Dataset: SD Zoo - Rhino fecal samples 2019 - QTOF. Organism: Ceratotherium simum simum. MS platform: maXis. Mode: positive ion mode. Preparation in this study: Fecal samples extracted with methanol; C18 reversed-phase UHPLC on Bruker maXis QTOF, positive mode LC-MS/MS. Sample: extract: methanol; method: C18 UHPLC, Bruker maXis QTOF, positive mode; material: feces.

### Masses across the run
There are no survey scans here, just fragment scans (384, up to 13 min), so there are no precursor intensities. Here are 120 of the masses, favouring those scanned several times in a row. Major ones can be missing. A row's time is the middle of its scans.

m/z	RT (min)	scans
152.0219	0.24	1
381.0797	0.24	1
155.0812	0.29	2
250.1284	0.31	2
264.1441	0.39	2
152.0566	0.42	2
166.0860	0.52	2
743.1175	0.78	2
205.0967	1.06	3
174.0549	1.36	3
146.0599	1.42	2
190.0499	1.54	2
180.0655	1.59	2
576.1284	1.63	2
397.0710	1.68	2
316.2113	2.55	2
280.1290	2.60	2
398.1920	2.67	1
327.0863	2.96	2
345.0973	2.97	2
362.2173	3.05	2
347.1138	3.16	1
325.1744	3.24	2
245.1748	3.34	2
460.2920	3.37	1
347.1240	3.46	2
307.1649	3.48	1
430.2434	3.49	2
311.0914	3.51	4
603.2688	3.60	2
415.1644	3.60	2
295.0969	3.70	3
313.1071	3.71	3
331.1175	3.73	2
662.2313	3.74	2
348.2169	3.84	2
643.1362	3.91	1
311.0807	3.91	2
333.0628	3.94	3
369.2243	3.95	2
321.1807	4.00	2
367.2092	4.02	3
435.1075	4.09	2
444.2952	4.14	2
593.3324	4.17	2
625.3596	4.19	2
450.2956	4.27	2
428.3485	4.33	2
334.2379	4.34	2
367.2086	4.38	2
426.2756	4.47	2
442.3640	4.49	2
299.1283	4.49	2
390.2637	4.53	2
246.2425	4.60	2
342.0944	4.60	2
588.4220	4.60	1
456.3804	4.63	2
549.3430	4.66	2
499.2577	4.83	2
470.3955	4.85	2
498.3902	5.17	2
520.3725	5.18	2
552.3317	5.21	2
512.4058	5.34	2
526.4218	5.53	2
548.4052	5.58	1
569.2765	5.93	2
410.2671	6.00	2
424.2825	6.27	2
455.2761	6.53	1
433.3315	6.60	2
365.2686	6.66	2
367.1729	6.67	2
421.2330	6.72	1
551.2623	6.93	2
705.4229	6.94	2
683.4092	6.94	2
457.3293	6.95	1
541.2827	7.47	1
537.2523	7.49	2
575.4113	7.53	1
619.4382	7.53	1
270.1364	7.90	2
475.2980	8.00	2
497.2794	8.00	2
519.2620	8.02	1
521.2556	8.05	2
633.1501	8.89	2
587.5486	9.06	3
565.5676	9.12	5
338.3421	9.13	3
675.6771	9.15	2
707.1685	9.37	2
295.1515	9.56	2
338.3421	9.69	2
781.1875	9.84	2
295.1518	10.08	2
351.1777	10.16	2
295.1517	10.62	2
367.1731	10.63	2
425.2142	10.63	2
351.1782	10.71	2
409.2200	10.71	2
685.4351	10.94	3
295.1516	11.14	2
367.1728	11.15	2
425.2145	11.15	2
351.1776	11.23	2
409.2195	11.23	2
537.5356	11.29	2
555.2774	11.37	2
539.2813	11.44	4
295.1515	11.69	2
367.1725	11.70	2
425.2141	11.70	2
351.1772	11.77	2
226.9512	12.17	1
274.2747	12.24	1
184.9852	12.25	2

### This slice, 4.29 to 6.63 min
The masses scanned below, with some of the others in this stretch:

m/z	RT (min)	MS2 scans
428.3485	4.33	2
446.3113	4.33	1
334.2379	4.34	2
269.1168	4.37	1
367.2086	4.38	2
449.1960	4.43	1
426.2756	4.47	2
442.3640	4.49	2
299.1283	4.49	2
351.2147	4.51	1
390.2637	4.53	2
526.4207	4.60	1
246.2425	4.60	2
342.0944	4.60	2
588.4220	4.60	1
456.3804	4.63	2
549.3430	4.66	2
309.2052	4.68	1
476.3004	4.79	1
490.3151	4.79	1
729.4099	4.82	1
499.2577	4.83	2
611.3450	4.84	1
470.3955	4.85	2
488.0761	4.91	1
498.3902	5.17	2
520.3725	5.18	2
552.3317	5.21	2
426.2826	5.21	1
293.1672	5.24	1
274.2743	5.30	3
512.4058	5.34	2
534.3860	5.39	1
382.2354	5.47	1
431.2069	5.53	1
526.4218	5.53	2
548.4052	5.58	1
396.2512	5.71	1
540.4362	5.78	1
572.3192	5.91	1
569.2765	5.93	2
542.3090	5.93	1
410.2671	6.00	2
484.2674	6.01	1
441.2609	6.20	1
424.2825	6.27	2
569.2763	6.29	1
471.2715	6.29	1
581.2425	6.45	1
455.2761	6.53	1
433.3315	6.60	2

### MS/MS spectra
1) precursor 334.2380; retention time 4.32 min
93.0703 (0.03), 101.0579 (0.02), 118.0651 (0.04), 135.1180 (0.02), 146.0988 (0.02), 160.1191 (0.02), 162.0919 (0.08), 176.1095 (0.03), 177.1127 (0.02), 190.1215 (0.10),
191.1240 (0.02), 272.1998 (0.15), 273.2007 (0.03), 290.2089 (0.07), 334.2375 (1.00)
Likely formula C20H31NO3 ([M+H]+, ion C20H32NO3+). This scan alone may not settle the call.
Assigned peaks: m/z 93.0703 C7H9+; m/z 118.0651 C8H8N+; m/z 162.0919 C10H12NO+; m/z 190.1215 C12H16NO+; m/z 272.1998 C18H26NO+ (C2H6O2 lost); m/z 334.2375 C20H32NO3+ (precursor)

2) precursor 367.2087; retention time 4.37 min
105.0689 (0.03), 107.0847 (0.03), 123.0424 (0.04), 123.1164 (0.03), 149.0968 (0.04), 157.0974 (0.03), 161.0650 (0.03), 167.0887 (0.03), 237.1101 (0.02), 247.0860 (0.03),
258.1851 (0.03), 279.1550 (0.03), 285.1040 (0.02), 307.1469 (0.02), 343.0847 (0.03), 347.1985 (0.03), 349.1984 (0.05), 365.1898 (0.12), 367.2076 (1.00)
Tentative composition C18H32NaO6+.

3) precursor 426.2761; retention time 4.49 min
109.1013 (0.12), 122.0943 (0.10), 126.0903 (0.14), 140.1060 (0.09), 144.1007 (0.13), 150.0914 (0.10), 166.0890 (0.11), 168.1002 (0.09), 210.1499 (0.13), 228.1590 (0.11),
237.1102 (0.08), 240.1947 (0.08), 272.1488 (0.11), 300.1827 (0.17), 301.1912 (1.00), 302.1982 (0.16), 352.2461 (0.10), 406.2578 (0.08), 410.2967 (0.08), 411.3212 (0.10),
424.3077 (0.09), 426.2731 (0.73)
Small ions: 150.0914 C9H12NO+, 109.1013 C8H13+.

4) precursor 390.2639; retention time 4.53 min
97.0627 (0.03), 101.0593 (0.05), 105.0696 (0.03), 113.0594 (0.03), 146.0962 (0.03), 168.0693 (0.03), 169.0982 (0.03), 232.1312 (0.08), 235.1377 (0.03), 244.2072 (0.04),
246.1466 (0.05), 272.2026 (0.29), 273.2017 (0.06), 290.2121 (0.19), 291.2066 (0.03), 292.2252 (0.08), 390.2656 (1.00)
Composition C23H36NO4+; not identified further. This scan alone may not settle the call.

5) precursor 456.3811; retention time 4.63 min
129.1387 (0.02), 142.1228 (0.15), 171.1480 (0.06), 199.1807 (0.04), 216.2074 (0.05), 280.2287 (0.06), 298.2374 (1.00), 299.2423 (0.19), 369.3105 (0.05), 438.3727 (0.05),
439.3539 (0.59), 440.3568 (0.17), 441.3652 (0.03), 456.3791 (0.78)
Likely formula C25H49N3O4 ([M+H]+, ion C25H50N3O4+).
Assigned peaks: m/z 142.1228 C8H16NO+; m/z 171.1480 C9H19N2O+; m/z 216.2074 C11H26N3O+; m/z 298.2374 C17H32NO3+; m/z 369.3105 C21H41N2O3+ (C4H9NO lost); m/z 439.3539 C25H47N2O4+ (NH3 lost); m/z 456.3791 C25H50N3O4+ (precursor)

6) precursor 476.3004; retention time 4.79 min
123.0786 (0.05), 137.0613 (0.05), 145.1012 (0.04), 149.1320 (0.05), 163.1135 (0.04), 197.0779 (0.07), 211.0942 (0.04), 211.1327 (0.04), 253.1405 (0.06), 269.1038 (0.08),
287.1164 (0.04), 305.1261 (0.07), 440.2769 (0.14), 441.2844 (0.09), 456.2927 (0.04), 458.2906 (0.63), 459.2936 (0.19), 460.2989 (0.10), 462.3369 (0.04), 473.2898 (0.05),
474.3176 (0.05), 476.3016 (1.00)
Tentative composition C27H42NO6+.
Candidates for C27H43NO7 [M+H-H2O]+, with the chance of each: 13% Zygadenine, CC1CCC2N(C1)CC1C(C(O)C(O)C3(O)C1CC14OC5(O)C(O)CCC1(C)C5CCC34)C2(C)O; 4% CC1CCC2N(C1)CC1C(C(O)CC3(O)C1CC14OC5(O)C(O)CCC1(C)C5CC(O)C34)C2(C)O; 83% not listed
Assigned peaks: m/z 145.1012 C11H13+; m/z 149.1320 C11H17+; m/z 211.1327 C12H19O3+; m/z 305.1261 C16H19NO5+•; m/z 440.2769 C27H38NO4+ (2 H2O lost); m/z 441.2844 C27H39NO4+•; m/z 458.2906 C27H40NO5+ (H2O lost); m/z 476.3016 C27H42NO6+ (precursor)

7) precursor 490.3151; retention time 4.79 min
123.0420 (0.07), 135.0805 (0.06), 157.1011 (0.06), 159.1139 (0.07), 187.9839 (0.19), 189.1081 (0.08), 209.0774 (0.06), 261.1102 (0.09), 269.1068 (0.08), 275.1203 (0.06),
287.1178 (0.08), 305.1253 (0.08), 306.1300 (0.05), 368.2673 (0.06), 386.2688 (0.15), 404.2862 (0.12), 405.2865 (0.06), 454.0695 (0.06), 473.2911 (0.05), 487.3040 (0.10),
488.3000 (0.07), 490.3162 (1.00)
Tentative composition C28H44NO6+. This scan alone may not settle the call.

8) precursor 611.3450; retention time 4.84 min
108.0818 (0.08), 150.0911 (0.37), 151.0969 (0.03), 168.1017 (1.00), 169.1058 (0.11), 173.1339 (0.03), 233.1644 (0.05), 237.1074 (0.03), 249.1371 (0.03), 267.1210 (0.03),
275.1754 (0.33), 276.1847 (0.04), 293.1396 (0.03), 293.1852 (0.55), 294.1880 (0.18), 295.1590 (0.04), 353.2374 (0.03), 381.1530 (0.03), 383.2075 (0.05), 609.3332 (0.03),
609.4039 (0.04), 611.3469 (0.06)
Likely formula C33H46N4O7 ([M+H]+, ion C33H47N4O7+). Likely class: Tetrapyrroles and derivatives.
Assigned peaks: m/z 150.0911 C9H12NO+; m/z 168.1017 C9H14NO2+; m/z 233.1644 C14H21N2O+; m/z 275.1754 C16H23N2O2+; m/z 293.1852 C16H25N2O3+; m/z 295.1590 C10H23N4O6+; m/z 611.3469 C33H47N4O7+ (precursor)

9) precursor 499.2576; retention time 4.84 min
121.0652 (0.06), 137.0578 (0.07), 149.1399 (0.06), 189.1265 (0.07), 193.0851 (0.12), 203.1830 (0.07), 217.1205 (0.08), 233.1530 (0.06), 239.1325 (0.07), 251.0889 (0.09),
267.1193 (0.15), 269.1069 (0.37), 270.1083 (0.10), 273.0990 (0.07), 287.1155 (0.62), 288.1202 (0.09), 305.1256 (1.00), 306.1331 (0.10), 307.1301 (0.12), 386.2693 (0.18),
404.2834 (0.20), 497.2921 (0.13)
Small ions: 149.1399 C5H17N4O+, 121.0652 C8H9O+.

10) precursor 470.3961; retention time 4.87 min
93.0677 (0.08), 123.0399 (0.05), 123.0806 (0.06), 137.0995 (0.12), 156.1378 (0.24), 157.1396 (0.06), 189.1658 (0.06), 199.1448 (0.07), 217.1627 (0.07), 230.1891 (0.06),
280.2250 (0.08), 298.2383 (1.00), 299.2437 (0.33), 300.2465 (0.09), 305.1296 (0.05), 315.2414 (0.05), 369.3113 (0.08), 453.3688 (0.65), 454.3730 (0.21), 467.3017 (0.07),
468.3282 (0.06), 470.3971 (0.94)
Precursor loses NH3 to 453.3688. Candidate ion formulas, none certain: C26H52N3O4+ 0.87. The first would be C26H51N3O4 as [M+H]+. Under C26H52N3O4+: fragment formulas: 453.3688 C26H49N2O4+, 369.3113 C21H41N2O3+, 298.2383 C17H32NO3+, 280.2250 C17H30NO2+, 230.1891 C16H24N+, 199.1448 C10H19N2O2+, 156.1378 C9H18NO+, 123.0806 C8H11O+, 123.0399 C2H7N2O4+.

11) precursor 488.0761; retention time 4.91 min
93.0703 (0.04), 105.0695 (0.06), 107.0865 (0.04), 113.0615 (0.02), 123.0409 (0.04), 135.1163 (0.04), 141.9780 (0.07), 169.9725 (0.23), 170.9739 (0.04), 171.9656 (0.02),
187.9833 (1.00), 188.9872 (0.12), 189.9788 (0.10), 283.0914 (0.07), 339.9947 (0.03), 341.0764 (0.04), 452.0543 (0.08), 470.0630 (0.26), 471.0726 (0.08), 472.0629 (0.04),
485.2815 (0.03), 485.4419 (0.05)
Tentative composition C22H22N3O4S3+.
Assigned peaks: m/z 105.0695 C8H9+; m/z 123.0409 C2H7N2O4+; m/z 135.1163 C10H15+; m/z 141.9780 C5H4NS2+; m/z 169.9725 C6H4NOS2+; m/z 187.9833 C6H6NO2S2+; m/z 341.0764 C18H17N2OS2+; m/z 452.0543 C22H18N3O2S3+ (2 H2O lost); m/z 470.0630 C22H20N3O3S3+ (H2O lost)

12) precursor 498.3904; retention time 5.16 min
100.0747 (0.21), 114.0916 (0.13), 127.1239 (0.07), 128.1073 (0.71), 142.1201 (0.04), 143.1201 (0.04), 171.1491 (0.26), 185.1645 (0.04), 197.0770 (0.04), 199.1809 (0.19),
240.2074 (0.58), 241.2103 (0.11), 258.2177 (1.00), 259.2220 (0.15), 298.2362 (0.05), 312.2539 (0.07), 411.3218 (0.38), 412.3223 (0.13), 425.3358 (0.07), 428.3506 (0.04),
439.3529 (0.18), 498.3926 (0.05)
Tentative composition C27H52N3O5+.
Assigned peaks: m/z 100.0747 C5H10NO+; m/z 114.0916 C6H12NO+; m/z 128.1073 C7H14NO+; m/z 171.1491 C9H19N2O+; m/z 185.1645 C10H21N2O+; m/z 199.1809 C11H23N2O+; m/z 240.2074 C13H26N3O+; m/z 258.2177 C13H28N3O2+; m/z 298.2362 C17H32NO3+; m/z 312.2539 C18H34NO3+; m/z 411.3218 C23H43N2O4+ (C4H9NO lost); m/z 425.3358 C24H45N2O4+ (C3H7NO lost); m/z 439.3529 C25H47N2O4+ (C2H5NO lost); m/z 498.3926 C27H52N3O5+ (precursor)

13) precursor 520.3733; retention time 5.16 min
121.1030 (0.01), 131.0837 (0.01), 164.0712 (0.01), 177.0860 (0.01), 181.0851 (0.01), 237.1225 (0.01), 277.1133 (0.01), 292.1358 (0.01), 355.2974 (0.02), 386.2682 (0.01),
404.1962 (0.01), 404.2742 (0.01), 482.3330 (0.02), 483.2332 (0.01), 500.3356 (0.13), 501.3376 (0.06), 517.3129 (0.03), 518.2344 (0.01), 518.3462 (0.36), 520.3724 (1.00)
Tentative composition C32H51NNaO3+. Another ion of the same compound would help confirm this.

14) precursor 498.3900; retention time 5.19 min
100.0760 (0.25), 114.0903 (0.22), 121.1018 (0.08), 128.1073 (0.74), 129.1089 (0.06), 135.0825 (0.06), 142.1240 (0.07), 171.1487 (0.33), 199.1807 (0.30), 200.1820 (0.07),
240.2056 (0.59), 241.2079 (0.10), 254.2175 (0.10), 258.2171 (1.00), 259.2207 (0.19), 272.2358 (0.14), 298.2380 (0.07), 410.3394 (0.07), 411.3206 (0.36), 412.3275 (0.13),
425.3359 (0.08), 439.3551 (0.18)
Tentative composition C27H52N3O5+.
Assigned peaks: m/z 100.0760 C5H10NO+; m/z 114.0903 C6H12NO+; m/z 121.1018 C9H13+; m/z 128.1073 C7H14NO+; m/z 171.1487 C9H19N2O+; m/z 199.1807 C11H23N2O+; m/z 240.2056 C13H26N3O+; m/z 258.2171 C13H28N3O2+; m/z 272.2358 C19H30N+; m/z 298.2380 C17H32NO3+; m/z 410.3394 C23H44N3O3+ (C4H8O2 lost); m/z 411.3206 C23H43N2O4+ (C4H9NO lost); m/z 425.3359 C24H45N2O4+ (C3H7NO lost); m/z 439.3551 C25H47N2O4+ (C2H5NO lost)

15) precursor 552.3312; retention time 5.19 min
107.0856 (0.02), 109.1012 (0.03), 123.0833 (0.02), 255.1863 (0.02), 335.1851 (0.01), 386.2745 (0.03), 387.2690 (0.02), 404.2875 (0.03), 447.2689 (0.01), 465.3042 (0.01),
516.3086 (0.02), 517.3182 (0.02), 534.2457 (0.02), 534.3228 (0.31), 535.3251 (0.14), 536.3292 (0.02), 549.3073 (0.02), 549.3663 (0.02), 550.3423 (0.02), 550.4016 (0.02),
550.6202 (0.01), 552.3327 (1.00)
Tentative composition C33H46NO6+.
Assigned peaks: m/z 107.0856 C8H11+; m/z 109.1012 C8H13+; m/z 335.1851 C19H27O5+; m/z 387.2690 C28H35O+; m/z 516.3086 C33H42NO4+ (2 H2O lost); m/z 534.3228 C33H44NO5+ (H2O lost); m/z 552.3327 C33H46NO6+ (precursor)

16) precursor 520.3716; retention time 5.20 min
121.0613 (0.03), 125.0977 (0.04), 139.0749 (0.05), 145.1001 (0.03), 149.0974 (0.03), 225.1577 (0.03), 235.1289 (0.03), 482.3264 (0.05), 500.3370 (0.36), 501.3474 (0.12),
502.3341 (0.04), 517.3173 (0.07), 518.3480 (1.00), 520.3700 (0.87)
Tentative composition C27H51N3NaO5+. Another ion of the same compound would help confirm this. Much of the strong signal is not assigned to this ion.

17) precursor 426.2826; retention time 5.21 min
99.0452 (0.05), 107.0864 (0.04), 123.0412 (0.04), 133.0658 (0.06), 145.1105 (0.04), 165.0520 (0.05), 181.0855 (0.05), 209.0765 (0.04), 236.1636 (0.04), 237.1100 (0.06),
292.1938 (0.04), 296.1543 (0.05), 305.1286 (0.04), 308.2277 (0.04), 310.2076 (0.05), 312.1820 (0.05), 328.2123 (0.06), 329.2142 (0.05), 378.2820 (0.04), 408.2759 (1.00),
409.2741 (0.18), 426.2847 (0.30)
Likely Prostaglandin E2 serinol amide, CCCCCC(O)C=CC1C(O)CC(=O)C1CC=CCCCC(=O)NC(CO)CO (C23H39NO6, [M+H]+).
Candidates for C23H39NO6 [M+H]+, with the chance of each: 82% Prostaglandin E2 serinol amide, CCCCCC(O)C=CC1C(O)CC(=O)C1CC=CCCCC(=O)NC(CO)CO; 18% not listed
Assigned peaks: m/z 181.0855 C10H13O3+; m/z 236.1636 C14H22NO2+; m/z 312.1820 C16H26NO5+; m/z 328.2123 C17H30NO5+ (C6H10O lost); m/z 408.2759 C23H38NO5+ (H2O lost); m/z 426.2847 C23H40NO6+ (precursor)

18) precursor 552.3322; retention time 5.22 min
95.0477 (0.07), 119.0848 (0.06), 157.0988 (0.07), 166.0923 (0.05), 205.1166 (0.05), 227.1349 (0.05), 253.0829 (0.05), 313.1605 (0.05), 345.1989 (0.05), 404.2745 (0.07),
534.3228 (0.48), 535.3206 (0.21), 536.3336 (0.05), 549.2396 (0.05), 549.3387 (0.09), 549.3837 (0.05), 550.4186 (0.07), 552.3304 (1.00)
Tentative composition C33H46NO6+. This scan alone may not settle the call.

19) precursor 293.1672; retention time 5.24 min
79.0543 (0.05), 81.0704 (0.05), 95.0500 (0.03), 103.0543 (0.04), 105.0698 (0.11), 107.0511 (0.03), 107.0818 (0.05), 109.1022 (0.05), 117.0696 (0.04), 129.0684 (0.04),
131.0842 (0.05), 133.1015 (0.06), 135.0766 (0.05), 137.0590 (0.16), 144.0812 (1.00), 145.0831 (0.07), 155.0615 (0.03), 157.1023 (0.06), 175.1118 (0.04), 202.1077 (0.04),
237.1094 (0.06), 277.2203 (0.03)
Small ions: 144.0812 C10H10N+, 133.1015 C10H13+, 105.0698 C8H9+, 81.0704 C6H9+.

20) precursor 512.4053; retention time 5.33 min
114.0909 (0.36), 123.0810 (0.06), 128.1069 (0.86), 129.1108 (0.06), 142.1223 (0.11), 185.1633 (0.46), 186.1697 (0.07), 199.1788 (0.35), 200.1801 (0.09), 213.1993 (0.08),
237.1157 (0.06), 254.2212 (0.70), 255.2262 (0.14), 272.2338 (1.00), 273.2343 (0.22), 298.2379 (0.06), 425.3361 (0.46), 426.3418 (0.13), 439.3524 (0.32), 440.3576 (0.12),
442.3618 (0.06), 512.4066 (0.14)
Likely formula C28H53N3O5 ([M+H]+, ion C28H54N3O5+).
Assigned peaks: m/z 114.0909 C6H12NO+; m/z 123.0810 C8H11O+; m/z 128.1069 C7H14NO+; m/z 142.1223 C8H16NO+; m/z 185.1633 C10H21N2O+; m/z 254.2212 C14H28N3O+; m/z 272.2338 C14H30N3O2+; m/z 298.2379 C17H32NO3+; m/z 425.3361 C24H45N2O4+ (C4H9NO lost); m/z 439.3524 C25H47N2O4+ (C3H7NO lost); m/z 442.3618 C24H48N3O4+ (C4H6O lost); m/z 512.4066 C28H54N3O5+ (precursor)

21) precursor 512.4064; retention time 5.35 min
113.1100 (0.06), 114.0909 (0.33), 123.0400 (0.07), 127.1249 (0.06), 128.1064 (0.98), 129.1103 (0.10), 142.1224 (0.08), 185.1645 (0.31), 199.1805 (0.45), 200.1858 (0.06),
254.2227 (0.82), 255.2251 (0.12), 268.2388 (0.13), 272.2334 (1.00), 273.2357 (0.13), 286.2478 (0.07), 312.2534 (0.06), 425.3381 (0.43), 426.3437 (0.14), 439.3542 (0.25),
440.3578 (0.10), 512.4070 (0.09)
Likely formula C28H53N3O5 ([M+H]+, ion C28H54N3O5+). Likely class: Fatty Acyls.
Assigned peaks: m/z 114.0909 C6H12NO+; m/z 123.0400 C2H7N2O4+; m/z 128.1064 C7H14NO+; m/z 142.1224 C8H16NO+; m/z 185.1645 C10H21N2O+; m/z 199.1805 C11H23N2O+; m/z 254.2227 C14H28N3O+; m/z 268.2388 C15H30N3O+; m/z 272.2334 C14H30N3O2+; m/z 286.2478 C15H32N3O2+; m/z 312.2534 C18H34NO3+; m/z 425.3381 C24H45N2O4+ (C4H9NO lost); m/z 439.3542 C25H47N2O4+ (C3H7NO lost); m/z 512.4070 C28H54N3O5+ (precursor)

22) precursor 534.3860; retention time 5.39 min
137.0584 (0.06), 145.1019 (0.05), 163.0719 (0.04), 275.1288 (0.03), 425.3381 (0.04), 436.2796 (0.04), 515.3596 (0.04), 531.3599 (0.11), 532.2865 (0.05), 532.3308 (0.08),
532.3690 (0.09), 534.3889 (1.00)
Comes out with scan 20, and together they fit one molecule, C28H53N3O5, as [M+H]+ there and [M+Na]+ here. The ion is then C28H53N3NaO5+.

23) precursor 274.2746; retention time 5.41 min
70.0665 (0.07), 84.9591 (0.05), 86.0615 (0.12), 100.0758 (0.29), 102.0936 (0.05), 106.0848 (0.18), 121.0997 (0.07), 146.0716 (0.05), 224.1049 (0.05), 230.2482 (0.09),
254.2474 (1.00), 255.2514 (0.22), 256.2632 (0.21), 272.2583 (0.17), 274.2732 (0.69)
Composition C16H36NO2+; not identified further.

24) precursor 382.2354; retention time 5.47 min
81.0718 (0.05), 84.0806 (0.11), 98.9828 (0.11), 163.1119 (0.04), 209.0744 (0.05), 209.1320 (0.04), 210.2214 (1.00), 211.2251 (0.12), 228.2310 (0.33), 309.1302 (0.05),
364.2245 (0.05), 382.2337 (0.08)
Tentative composition C17H37NO6P+.
Assigned peaks: m/z 84.0806 C5H10N+; m/z 163.1119 C11H15O+; m/z 209.1320 C16H17+; m/z 210.2214 C14H28N+; m/z 228.2310 C14H30NO+; m/z 364.2245 C17H35NO5P+ (H2O lost); m/z 382.2337 C17H37NO6P+ (precursor)

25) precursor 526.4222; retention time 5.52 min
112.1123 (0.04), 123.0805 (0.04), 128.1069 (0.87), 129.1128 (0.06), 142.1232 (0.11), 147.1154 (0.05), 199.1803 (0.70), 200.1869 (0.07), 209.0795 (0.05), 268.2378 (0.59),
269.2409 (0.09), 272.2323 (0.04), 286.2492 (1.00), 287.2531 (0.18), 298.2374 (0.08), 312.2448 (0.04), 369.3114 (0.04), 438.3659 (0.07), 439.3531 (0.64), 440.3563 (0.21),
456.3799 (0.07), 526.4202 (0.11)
Likely formula C29H55N3O5 ([M+H]+, ion C29H56N3O5+).
Assigned peaks: m/z 112.1123 C7H14N+; m/z 123.0805 C8H11O+; m/z 128.1069 C7H14NO+; m/z 142.1232 C8H16NO+; m/z 199.1803 C11H23N2O+; m/z 209.0795 C11H13O4+; m/z 268.2378 C15H30N3O+; m/z 286.2492 C15H32N3O2+; m/z 298.2374 C17H32NO3+; m/z 369.3114 C21H41N2O3+; m/z 438.3659 C25H48N3O3+ (C4H8O2 lost); m/z 439.3531 C25H47N2O4+ (C4H9NO lost); m/z 456.3799 C25H50N3O4+ (C4H6O lost); m/z 526.4202 C29H56N3O5+ (precursor)

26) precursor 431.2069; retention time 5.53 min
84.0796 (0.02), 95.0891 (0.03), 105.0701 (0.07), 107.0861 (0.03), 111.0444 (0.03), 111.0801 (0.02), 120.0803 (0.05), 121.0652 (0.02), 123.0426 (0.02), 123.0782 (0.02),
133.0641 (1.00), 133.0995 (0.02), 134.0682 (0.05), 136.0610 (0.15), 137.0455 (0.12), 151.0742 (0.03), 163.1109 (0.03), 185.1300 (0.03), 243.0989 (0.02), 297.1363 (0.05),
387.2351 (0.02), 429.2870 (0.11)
Tentative composition C24H31O7+. This scan alone may not settle the call.
Assigned peaks: m/z 105.0701 C8H9+; m/z 133.0641 C9H9O+

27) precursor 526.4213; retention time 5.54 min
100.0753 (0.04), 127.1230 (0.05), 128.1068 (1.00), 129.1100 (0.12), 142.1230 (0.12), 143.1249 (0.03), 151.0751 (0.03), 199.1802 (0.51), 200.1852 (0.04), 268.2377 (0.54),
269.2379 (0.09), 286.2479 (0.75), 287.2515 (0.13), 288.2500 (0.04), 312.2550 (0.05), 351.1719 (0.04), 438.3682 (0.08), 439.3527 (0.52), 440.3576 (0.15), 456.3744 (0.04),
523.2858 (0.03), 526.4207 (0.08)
Likely formula C29H55N3O5 ([M+H]+, ion C29H56N3O5+).
Assigned peaks: m/z 127.1230 C7H15N2+; m/z 128.1068 C7H14NO+; m/z 142.1230 C8H16NO+; m/z 199.1802 C11H23N2O+; m/z 268.2377 C15H30N3O+; m/z 286.2479 C15H32N3O2+; m/z 438.3682 C25H48N3O3+ (C4H8O2 lost); m/z 439.3527 C25H47N2O4+ (C4H9NO lost); m/z 526.4207 C29H56N3O5+ (precursor)

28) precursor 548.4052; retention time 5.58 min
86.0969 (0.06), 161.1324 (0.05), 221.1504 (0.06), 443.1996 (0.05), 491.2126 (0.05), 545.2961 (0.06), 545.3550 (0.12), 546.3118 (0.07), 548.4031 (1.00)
Comes out with scan 25, and together they fit one molecule, C29H55N3O5, as [M+H]+ there and [M+Na]+ here. So this ion is probably C29H55N3NaO5+.

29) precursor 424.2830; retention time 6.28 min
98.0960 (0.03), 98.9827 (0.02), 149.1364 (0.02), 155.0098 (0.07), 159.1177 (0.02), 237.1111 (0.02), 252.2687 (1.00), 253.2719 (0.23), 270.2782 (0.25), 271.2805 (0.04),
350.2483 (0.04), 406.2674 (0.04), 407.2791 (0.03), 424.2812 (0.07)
Likely formula C20H42NO6P ([M+H]+, ion C20H43NO6P+).
Assigned peaks: m/z 155.0098 C3H8O5P+; m/z 252.2687 C17H34N+; m/z 270.2782 C17H36NO+; m/z 424.2812 C20H43NO6P+ (precursor)

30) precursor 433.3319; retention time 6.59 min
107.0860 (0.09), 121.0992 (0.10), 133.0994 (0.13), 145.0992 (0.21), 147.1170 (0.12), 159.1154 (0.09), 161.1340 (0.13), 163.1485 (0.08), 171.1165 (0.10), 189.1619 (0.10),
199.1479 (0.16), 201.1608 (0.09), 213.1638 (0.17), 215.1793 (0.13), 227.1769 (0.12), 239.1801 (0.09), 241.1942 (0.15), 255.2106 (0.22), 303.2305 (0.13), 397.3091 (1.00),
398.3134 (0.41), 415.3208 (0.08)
Likely trihydroxycholestanoic acid, CC(CCCC(C)C1CCC2C3C(O)CC4CC(O)CCC4(C)C3CC(O)C12C)C(=O)O or a close isomer (C27H46O5, [M+H-H2O]+).
Candidates, with the chance of each: 13% trihydroxycholestanoic acid, CC(CCCC(C)C1CCC2C3C(O)CC4CC(O)CCC4(C)C3CC(O)C12C)C(=O)O as [M+H-H2O]+; 4% 3beta,7alpha-Dihydroxy-5-cholestenoate, CC(CCCC(C)C1CCC2C3C(O)C=C4CC(O)CCC4(C)C3CCC12C)C(=O)O as [M+H]+; 4% 3beta,4beta-dihydroxycholest-5-en-26-oate, CC(CCCC(C)C1CCC2C3CC=C4C(O)C(O)CCC4(C)C3CCC12C)C(=O)O as [M+H]+; 79% not listed
Assigned peaks: m/z 107.0860 C8H11+; m/z 147.1170 C11H15+; m/z 163.1485 C12H19+; m/z 171.1165 C13H15+; m/z 199.1479 C15H19+; m/z 213.1638 C16H21+; m/z 215.1793 C16H23+; m/z 241.1942 C18H25+; m/z 255.2106 C19H27+; m/z 303.2305 C20H31O2+; m/z 397.3091 C27H41O2+ (2 H2O lost); m/z 415.3208 C27H43O3+ (H2O lost)

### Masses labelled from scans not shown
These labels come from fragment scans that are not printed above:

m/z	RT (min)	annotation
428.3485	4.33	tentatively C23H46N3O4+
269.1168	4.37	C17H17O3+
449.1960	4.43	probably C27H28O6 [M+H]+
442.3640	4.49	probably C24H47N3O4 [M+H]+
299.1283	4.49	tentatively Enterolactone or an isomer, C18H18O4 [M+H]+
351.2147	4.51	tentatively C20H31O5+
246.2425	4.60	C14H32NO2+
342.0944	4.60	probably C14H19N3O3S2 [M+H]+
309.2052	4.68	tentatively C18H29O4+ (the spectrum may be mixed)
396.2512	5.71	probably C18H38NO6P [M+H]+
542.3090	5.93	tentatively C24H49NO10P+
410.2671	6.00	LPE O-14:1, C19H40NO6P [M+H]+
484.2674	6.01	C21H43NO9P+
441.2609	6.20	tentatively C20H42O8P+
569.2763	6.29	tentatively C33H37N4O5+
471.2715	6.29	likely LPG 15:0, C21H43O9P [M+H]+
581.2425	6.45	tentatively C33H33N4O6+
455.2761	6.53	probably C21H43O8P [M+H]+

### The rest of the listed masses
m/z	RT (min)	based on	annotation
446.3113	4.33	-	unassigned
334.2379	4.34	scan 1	probably C20H31NO3 [M+H]+
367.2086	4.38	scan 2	tentatively C18H32NaO6+
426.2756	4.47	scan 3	unassigned
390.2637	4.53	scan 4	probably C23H36NO4+
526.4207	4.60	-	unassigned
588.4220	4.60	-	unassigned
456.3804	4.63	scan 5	probably C25H49N3O4 [M+H]+
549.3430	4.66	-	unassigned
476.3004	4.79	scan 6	tentatively C27H42NO6+
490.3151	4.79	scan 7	tentatively C28H44NO6+
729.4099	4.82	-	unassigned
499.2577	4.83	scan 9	unassigned
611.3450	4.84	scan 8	probably C33H46N4O7 [M+H]+
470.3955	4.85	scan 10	unassigned
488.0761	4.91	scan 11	tentatively C22H22N3O4S3+
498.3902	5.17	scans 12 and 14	tentatively C27H52N3O5+
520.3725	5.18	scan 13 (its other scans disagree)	tentatively C32H51NNaO3+
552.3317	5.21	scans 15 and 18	tentatively C33H46NO6+
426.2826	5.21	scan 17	likely Prostaglandin E2 serinol amide, C23H39NO6 [M+H]+
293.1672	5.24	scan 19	unassigned
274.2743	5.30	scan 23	probably C16H36NO2+
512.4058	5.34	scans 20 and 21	probably C28H53N3O5 [M+H]+
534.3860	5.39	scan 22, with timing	probably [M+Na]+ of the molecule that gives 512.4058 (C28H53N3O5)
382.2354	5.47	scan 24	tentatively C17H37NO6P+
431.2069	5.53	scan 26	tentatively C24H31O7+
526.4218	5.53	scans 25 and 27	probably C29H55N3O5 [M+H]+
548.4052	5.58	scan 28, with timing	probably [M+Na]+ of the molecule that gives 526.4218 (C29H55N3O5)
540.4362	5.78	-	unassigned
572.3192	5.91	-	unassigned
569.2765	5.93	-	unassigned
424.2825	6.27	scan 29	probably C20H42NO6P [M+H]+
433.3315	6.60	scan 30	likely trihydroxycholestanoic acid or an isomer, C27H46O5 [M+H-H2O]+

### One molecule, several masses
- At 5.34 min, 2 masses probably come from one molecule, C28H53N3O5: 512.4058 [M+H]+ and 534.3860 [M+Na]+.
- At 5.53 min, 2 masses probably come from one molecule, C29H55N3O5: 526.4218 [M+H]+ and 548.4052 [M+Na]+.